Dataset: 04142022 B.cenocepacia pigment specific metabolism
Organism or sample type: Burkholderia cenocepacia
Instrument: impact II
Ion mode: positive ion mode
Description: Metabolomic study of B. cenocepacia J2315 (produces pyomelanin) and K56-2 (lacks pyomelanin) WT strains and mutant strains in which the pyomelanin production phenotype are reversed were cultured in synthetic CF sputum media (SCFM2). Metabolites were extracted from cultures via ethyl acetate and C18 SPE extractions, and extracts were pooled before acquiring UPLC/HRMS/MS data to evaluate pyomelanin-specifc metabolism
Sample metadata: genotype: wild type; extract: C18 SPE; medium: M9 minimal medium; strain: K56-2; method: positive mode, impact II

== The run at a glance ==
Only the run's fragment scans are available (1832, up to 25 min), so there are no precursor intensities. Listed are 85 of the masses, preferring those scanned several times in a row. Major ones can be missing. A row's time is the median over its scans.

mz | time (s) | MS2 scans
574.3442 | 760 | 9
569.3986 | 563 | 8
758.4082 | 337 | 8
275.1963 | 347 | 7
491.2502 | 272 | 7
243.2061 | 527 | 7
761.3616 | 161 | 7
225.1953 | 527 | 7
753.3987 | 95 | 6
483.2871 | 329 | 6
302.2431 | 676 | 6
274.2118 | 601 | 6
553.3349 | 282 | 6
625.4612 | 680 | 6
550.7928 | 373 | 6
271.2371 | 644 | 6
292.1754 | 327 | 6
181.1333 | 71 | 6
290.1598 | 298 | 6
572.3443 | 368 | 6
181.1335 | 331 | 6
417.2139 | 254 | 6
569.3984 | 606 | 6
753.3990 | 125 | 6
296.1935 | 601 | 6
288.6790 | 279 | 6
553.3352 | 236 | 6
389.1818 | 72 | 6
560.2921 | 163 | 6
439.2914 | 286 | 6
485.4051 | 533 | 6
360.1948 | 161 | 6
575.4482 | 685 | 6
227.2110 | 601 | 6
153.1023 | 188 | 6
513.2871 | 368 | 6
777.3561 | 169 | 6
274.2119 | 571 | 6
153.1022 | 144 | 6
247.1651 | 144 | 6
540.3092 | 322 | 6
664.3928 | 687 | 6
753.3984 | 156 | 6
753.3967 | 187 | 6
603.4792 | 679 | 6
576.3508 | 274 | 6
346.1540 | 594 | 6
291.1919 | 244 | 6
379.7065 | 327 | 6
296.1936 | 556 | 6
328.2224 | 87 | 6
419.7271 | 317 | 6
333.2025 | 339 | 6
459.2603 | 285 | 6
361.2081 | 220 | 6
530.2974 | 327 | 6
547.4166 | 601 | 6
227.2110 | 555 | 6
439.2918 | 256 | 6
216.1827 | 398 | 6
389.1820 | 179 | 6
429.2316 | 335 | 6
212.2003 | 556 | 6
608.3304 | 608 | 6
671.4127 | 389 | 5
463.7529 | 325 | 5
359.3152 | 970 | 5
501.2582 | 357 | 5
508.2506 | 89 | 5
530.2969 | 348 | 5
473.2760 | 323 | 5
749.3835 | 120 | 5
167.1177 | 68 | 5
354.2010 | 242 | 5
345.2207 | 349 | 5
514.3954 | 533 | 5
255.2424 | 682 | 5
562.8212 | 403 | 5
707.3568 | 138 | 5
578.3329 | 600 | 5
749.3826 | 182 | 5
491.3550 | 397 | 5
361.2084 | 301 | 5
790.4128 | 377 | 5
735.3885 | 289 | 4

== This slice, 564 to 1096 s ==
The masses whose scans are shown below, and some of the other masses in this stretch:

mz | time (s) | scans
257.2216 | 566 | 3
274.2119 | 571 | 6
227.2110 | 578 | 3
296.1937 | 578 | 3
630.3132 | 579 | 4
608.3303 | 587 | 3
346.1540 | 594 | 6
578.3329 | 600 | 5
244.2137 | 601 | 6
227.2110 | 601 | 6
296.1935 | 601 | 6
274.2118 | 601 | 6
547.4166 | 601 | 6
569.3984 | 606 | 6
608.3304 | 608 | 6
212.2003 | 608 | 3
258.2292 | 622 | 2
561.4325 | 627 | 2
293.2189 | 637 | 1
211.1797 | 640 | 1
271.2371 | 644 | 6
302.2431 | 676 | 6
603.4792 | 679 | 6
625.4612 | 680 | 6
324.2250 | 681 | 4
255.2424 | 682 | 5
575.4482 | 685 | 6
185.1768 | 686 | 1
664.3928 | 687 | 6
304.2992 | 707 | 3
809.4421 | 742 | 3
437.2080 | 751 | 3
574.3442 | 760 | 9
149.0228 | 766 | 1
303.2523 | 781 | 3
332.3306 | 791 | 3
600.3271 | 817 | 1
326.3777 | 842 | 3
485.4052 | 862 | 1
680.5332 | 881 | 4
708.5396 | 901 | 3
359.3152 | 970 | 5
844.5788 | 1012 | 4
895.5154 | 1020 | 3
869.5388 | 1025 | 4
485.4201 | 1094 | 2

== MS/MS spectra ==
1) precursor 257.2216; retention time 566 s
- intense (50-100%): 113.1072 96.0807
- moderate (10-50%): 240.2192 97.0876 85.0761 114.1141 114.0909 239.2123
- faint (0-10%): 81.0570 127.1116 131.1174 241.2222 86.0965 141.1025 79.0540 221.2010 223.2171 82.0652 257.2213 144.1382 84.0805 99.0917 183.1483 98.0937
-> Best ion formula, uncertain: C14H29N2O2+. Estimated probability 0.79.
Assigned peaks:
  79.0540 = C6H7+
  82.0652 = C5H8N+
  85.0761 = C4H9N2+
  86.0965 = C5H12N+
  96.0807 = C6H10N+
  113.1072 = C6H13N2+
  114.0909 = C6H12NO+
  127.1116 = C8H15O+
  131.1174 = C6H15N2O+
  141.1025 = C7H13N2O+
  221.2010 = C14H25N2+ loss of 2 H2O
  239.2123 = C14H27N2O+ loss of H2O
  257.2213 = C14H29N2O2+ (precursor)

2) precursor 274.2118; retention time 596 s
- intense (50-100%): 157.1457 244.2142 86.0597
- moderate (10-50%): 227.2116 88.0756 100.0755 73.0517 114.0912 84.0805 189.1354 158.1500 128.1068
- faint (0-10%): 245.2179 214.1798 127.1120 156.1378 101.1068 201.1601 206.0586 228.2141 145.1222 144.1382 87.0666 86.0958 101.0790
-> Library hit: Fragin; C13H27N3O3; [M+H]+; C(CCCCC)CC(=O)NCC(C(C)C)[N+]([O-])=NO.
Assigned peaks:
  84.0805 = C5H10N+
  86.0597 = C4H8NO+
  86.0958 = C5H12N+
  88.0756 = C4H10NO+
  100.0755 = C5H10NO+
  101.1068 = C5H13N2+
  114.0912 = C6H12NO+
  127.1120 = C8H15O+ from *C(=O)CCCCCCC
  128.1068 = C7H14NO+
  144.1382 = C8H18NO+ from *NC(=O)CCCCCCC
  145.1222 = C8H17O2+
  156.1378 = C9H18NO+ from *CNC(=O)CCCCCCC
  201.1601 = C10H21N2O2+ loss of C3H7NO
  214.1798 = C12H24NO2+ loss of CH4N2O

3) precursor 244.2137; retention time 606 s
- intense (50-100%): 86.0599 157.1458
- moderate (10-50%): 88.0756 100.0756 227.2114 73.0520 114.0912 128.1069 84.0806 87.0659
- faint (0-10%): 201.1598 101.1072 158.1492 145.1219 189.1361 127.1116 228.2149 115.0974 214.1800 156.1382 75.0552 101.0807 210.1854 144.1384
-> Low-mass fragments fit 101.1072 C5H13N2+.

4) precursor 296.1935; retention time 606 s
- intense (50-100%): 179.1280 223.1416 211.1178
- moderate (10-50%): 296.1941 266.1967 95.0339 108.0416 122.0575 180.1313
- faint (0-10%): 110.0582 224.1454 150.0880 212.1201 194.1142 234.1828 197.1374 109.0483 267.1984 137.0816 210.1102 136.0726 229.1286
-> Elutes with scan 2, and the two masses fit one molecule, C13H27N3O3, as [M+H]+ there and [M+Na]+ here. Likely Fragin, CCCCCCCC(=O)NCC(C(C)C)[N+]([O-])=NO (C13H27N3O3, [M+Na]+). This ion alone may not settle the call. Estimated probability 0.77.
Assigned peaks:
  108.0416 = C4H7NNaO+
  110.0582 = C4H9NNaO+
  122.0575 = C5H9NNaO+
  194.1142 = C9H17NNaO2+
  223.1416 = C10H20N2NaO2+ loss of C3H7NO
  296.1941 = C13H27N3NaO3+ (precursor)

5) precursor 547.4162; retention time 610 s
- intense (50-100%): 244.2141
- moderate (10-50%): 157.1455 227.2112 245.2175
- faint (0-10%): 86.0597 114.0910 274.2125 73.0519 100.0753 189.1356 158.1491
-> This mass peaks at the same time as that of scan 2, and together they fit one molecule, C13H27N3O3, as [M+H]+ there and [2M+H]+ here. So this ion is probably C26H55N6O6+.
Assigned peaks:
  86.0597 = C4H8NO+
  100.0753 = C5H10NO+
  114.0910 = C6H12NO+
  157.1455 = C7H17N4+
  227.2112 = C13H27N2O+
  244.2141 = C11H26N5O+
  274.2125 = C13H28N3O3+

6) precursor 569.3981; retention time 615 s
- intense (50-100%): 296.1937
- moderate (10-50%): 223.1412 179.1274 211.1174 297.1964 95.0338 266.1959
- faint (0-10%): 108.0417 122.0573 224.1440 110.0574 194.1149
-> This mass peaks at the same time as that of scan 2, and the two masses fit one molecule, C13H27N3O3, as [M+H]+ there and [2M+Na]+ here. So this ion is probably C26H54N6NaO6+.
Assigned peaks:
  108.0417 = C4H7NNaO+
  122.0573 = C5H9NNaO+

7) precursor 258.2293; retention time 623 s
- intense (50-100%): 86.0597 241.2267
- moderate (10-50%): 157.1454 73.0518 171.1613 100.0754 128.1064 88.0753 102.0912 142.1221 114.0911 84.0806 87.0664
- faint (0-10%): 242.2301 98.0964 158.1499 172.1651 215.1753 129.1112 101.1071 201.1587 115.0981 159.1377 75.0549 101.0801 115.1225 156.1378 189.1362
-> Low-mass fragments fit 101.1071 C5H13N2+. Tentative formulas, best first: C12H28N5O+ 0.09.

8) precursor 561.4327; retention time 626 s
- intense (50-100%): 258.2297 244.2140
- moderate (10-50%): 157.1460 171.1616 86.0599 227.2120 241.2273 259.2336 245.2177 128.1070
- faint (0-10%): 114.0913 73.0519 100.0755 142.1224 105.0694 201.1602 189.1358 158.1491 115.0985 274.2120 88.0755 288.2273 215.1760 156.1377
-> Low-mass fragments fit 105.0694 C8H9+, 86.0599 C4H8NO+.

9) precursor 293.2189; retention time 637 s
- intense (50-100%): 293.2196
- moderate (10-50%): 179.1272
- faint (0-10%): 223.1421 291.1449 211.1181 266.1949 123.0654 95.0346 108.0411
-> Ion C15H30N2NaO2+, likely [M+Na]+ of C15H30N2O2; structure open. This ion alone may not settle the call. Estimated probability 0.71.
Assigned peaks:
  108.0411 = C4H7NNaO+
  223.1421 = C10H20N2NaO2+ loss of C5H10
  293.2196 = C15H30N2NaO2+ (precursor)

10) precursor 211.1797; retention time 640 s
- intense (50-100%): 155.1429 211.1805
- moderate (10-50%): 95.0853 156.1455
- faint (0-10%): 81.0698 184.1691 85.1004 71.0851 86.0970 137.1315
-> Tentatively N-(cyanomethyl)decanamide, CCCCCCCCCC(=O)NCC#N (C12H22N2O, [M+H]+). Estimated probability 0.59. Class: Fatty Acyls.
Structure candidates for C12H22N2O [M+H]+, most likely first:
  59% N-(cyanomethyl)decanamide, CCCCCCCCCC(=O)NCC#N
  41% not listed
Assigned peaks:
  71.0851 = C5H11+
  81.0698 = C6H9+
  85.1004 = C6H13+
  86.0970 = C5H12N+
  95.0853 = C7H11+
  137.1315 = C10H17+ loss of C2H6N2O
  155.1429 = C10H19O+ loss of C2H4N2
  184.1691 = C11H22NO+ loss of HCN
  211.1805 = C12H23N2O+ (precursor)

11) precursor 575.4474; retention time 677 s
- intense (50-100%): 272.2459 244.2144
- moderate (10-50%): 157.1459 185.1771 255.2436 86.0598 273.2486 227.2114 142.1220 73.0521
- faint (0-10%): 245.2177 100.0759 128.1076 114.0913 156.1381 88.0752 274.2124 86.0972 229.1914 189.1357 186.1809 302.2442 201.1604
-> Low-mass fragments fit 128.1076 C7H14NO+, 86.0598 C4H8NO+.

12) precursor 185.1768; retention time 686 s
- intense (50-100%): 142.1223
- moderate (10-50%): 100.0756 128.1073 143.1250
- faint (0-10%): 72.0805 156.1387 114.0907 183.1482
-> Low-mass fragments fit 156.1387 C9H18NO+, 128.1073 C7H14NO+, 72.0805 C4H10N+.

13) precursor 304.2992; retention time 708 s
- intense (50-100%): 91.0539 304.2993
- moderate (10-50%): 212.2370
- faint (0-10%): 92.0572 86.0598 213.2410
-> Tentative formulas, best first: C21H38N+ 0.59. If C21H38N+: assigned ions: 212.2370 C14H30N+, 91.0539 C7H7+.

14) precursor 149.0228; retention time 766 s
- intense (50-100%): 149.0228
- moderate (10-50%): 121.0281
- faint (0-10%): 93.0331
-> Best ion formula, uncertain: C8H5O3+. Estimated probability 0.81.
Assigned peaks:
  93.0331 = C6H5O+ loss of C2O2
  121.0281 = C7H5O2+ loss of CO
  149.0228 = C8H5O3+ (precursor)

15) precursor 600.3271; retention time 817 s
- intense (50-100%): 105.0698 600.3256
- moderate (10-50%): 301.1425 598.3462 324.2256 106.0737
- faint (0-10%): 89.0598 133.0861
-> Low-mass fragments fit 105.0698 C8H9+, 89.0598 C4H9O2+.

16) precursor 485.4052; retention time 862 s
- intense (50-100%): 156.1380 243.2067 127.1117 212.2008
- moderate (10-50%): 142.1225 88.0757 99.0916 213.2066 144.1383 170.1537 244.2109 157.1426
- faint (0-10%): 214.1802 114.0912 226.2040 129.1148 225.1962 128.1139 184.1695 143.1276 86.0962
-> Best ion formula, uncertain: C26H53N4O4+. Estimated probability 0.63.
Assigned peaks:
  86.0962 = C5H12N+
  88.0757 = C4H10NO+
  99.0916 = C5H11N2+
  114.0912 = C6H12NO+
  127.1117 = C8H15O+
  142.1225 = C8H16NO+
  144.1383 = C8H18NO+
  156.1380 = C9H18NO+
  170.1537 = C10H20NO+
  184.1695 = C11H22NO+
  212.2008 = C13H26NO+
  214.1802 = C12H24NO2+
  225.1962 = C13H25N2O+
  243.2067 = C13H27N2O2+

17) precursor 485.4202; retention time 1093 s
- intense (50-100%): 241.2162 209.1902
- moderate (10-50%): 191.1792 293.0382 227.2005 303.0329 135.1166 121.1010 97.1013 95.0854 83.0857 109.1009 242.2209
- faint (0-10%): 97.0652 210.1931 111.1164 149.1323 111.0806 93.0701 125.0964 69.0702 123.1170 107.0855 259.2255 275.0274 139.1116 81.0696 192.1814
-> Ion C29H57O5+, likely [M+H]+ of C29H56O5; structure open. Estimated probability 0.71.
Structure candidates for C29H56O5 [M+H]+, most likely first:
  11% CCCCCCCCCCCC(O)CC(=O)OC(CCCCCCCCCCC)CC(=O)OC (in silico)
  89% not listed
Assigned peaks:
  69.0702 = C5H9+
  81.0696 = C6H9+
  83.0857 = C6H11+
  93.0701 = C7H9+
  95.0854 = C7H11+
  97.0652 = C6H9O+
  97.1013 = C7H13+
  107.0855 = C8H11+
  109.1009 = C8H13+
  111.0806 = C7H11O+
  111.1164 = C8H15+
  121.1010 = C9H13+
  123.1170 = C9H15+
  125.0964 = C8H13O+
  135.1166 = C10H15+
  139.1116 = C9H15O+
  149.1323 = C11H17+
  191.1792 = C14H23+
  209.1902 = C14H25O+
  227.2005 = C14H27O2+
  241.2162 = C15H29O2+
  259.2255 = C15H31O3+

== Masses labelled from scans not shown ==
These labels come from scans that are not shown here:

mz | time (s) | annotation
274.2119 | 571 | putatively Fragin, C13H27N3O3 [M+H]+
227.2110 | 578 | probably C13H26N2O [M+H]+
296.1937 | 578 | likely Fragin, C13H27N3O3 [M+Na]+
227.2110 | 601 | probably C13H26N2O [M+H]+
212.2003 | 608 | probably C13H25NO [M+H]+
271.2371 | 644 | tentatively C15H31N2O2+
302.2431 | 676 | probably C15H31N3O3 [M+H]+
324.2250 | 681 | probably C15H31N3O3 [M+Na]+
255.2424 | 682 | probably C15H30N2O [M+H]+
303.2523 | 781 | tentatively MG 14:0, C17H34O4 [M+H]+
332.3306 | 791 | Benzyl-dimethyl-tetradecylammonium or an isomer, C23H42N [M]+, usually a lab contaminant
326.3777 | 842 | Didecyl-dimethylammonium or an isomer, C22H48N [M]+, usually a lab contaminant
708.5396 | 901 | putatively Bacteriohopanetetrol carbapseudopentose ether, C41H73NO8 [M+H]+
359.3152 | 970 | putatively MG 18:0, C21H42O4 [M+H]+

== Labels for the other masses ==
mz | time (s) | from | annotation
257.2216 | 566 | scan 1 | tentatively C14H29N2O2+
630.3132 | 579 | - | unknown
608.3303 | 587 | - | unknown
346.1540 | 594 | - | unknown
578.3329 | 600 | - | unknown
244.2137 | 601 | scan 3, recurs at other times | unknown (perhaps background, or a peak's tail)
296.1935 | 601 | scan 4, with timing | probably [M+Na]+ of the molecule that gives 274.2118 (putatively Fragin)
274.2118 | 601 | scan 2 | putatively Fragin, C13H27N3O3 [M+H]+
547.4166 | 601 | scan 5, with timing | probably [2M+H]+ of the molecule that gives 274.2118 (putatively Fragin)
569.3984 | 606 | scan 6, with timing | probably [2M+Na]+ of the molecule that gives 274.2118 (putatively Fragin)
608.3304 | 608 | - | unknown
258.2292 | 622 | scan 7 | unknown
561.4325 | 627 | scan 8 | unknown
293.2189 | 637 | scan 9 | probably C15H30N2O2 [M+Na]+
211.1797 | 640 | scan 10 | tentatively N-(cyanomethyl)decanamide, C12H22N2O [M+H]+
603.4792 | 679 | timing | probably [2M+H]+ of the molecule that gives 302.2431 (C15H31N3O3)
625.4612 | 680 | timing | probably [2M+Na]+ of the molecule that gives 302.2431 (C15H31N3O3)
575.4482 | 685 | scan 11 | unknown
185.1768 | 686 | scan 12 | unknown
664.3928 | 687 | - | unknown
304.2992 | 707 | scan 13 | unknown
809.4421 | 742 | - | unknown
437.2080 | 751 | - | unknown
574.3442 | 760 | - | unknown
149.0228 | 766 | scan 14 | tentatively C8H5O3+
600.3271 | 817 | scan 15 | unknown
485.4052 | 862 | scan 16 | tentatively C26H53N4O4+
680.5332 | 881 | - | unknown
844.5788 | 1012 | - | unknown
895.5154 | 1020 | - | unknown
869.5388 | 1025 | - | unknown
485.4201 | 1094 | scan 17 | probably C29H56O5 [M+H]+

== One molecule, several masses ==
- At 601 s, 4 masses probably come from one molecule, putatively Fragin (C13H27N3O3): 274.2118 [M+H]+, 296.1935 [M+Na]+, 547.4166 [2M+H]+ and 569.3984 [2M+Na]+.
- At 676 s, 3 masses probably come from one molecule, C15H31N3O3: 302.2431 [M+H]+, 603.4792 [2M+H]+ and 625.4612 [2M+Na]+.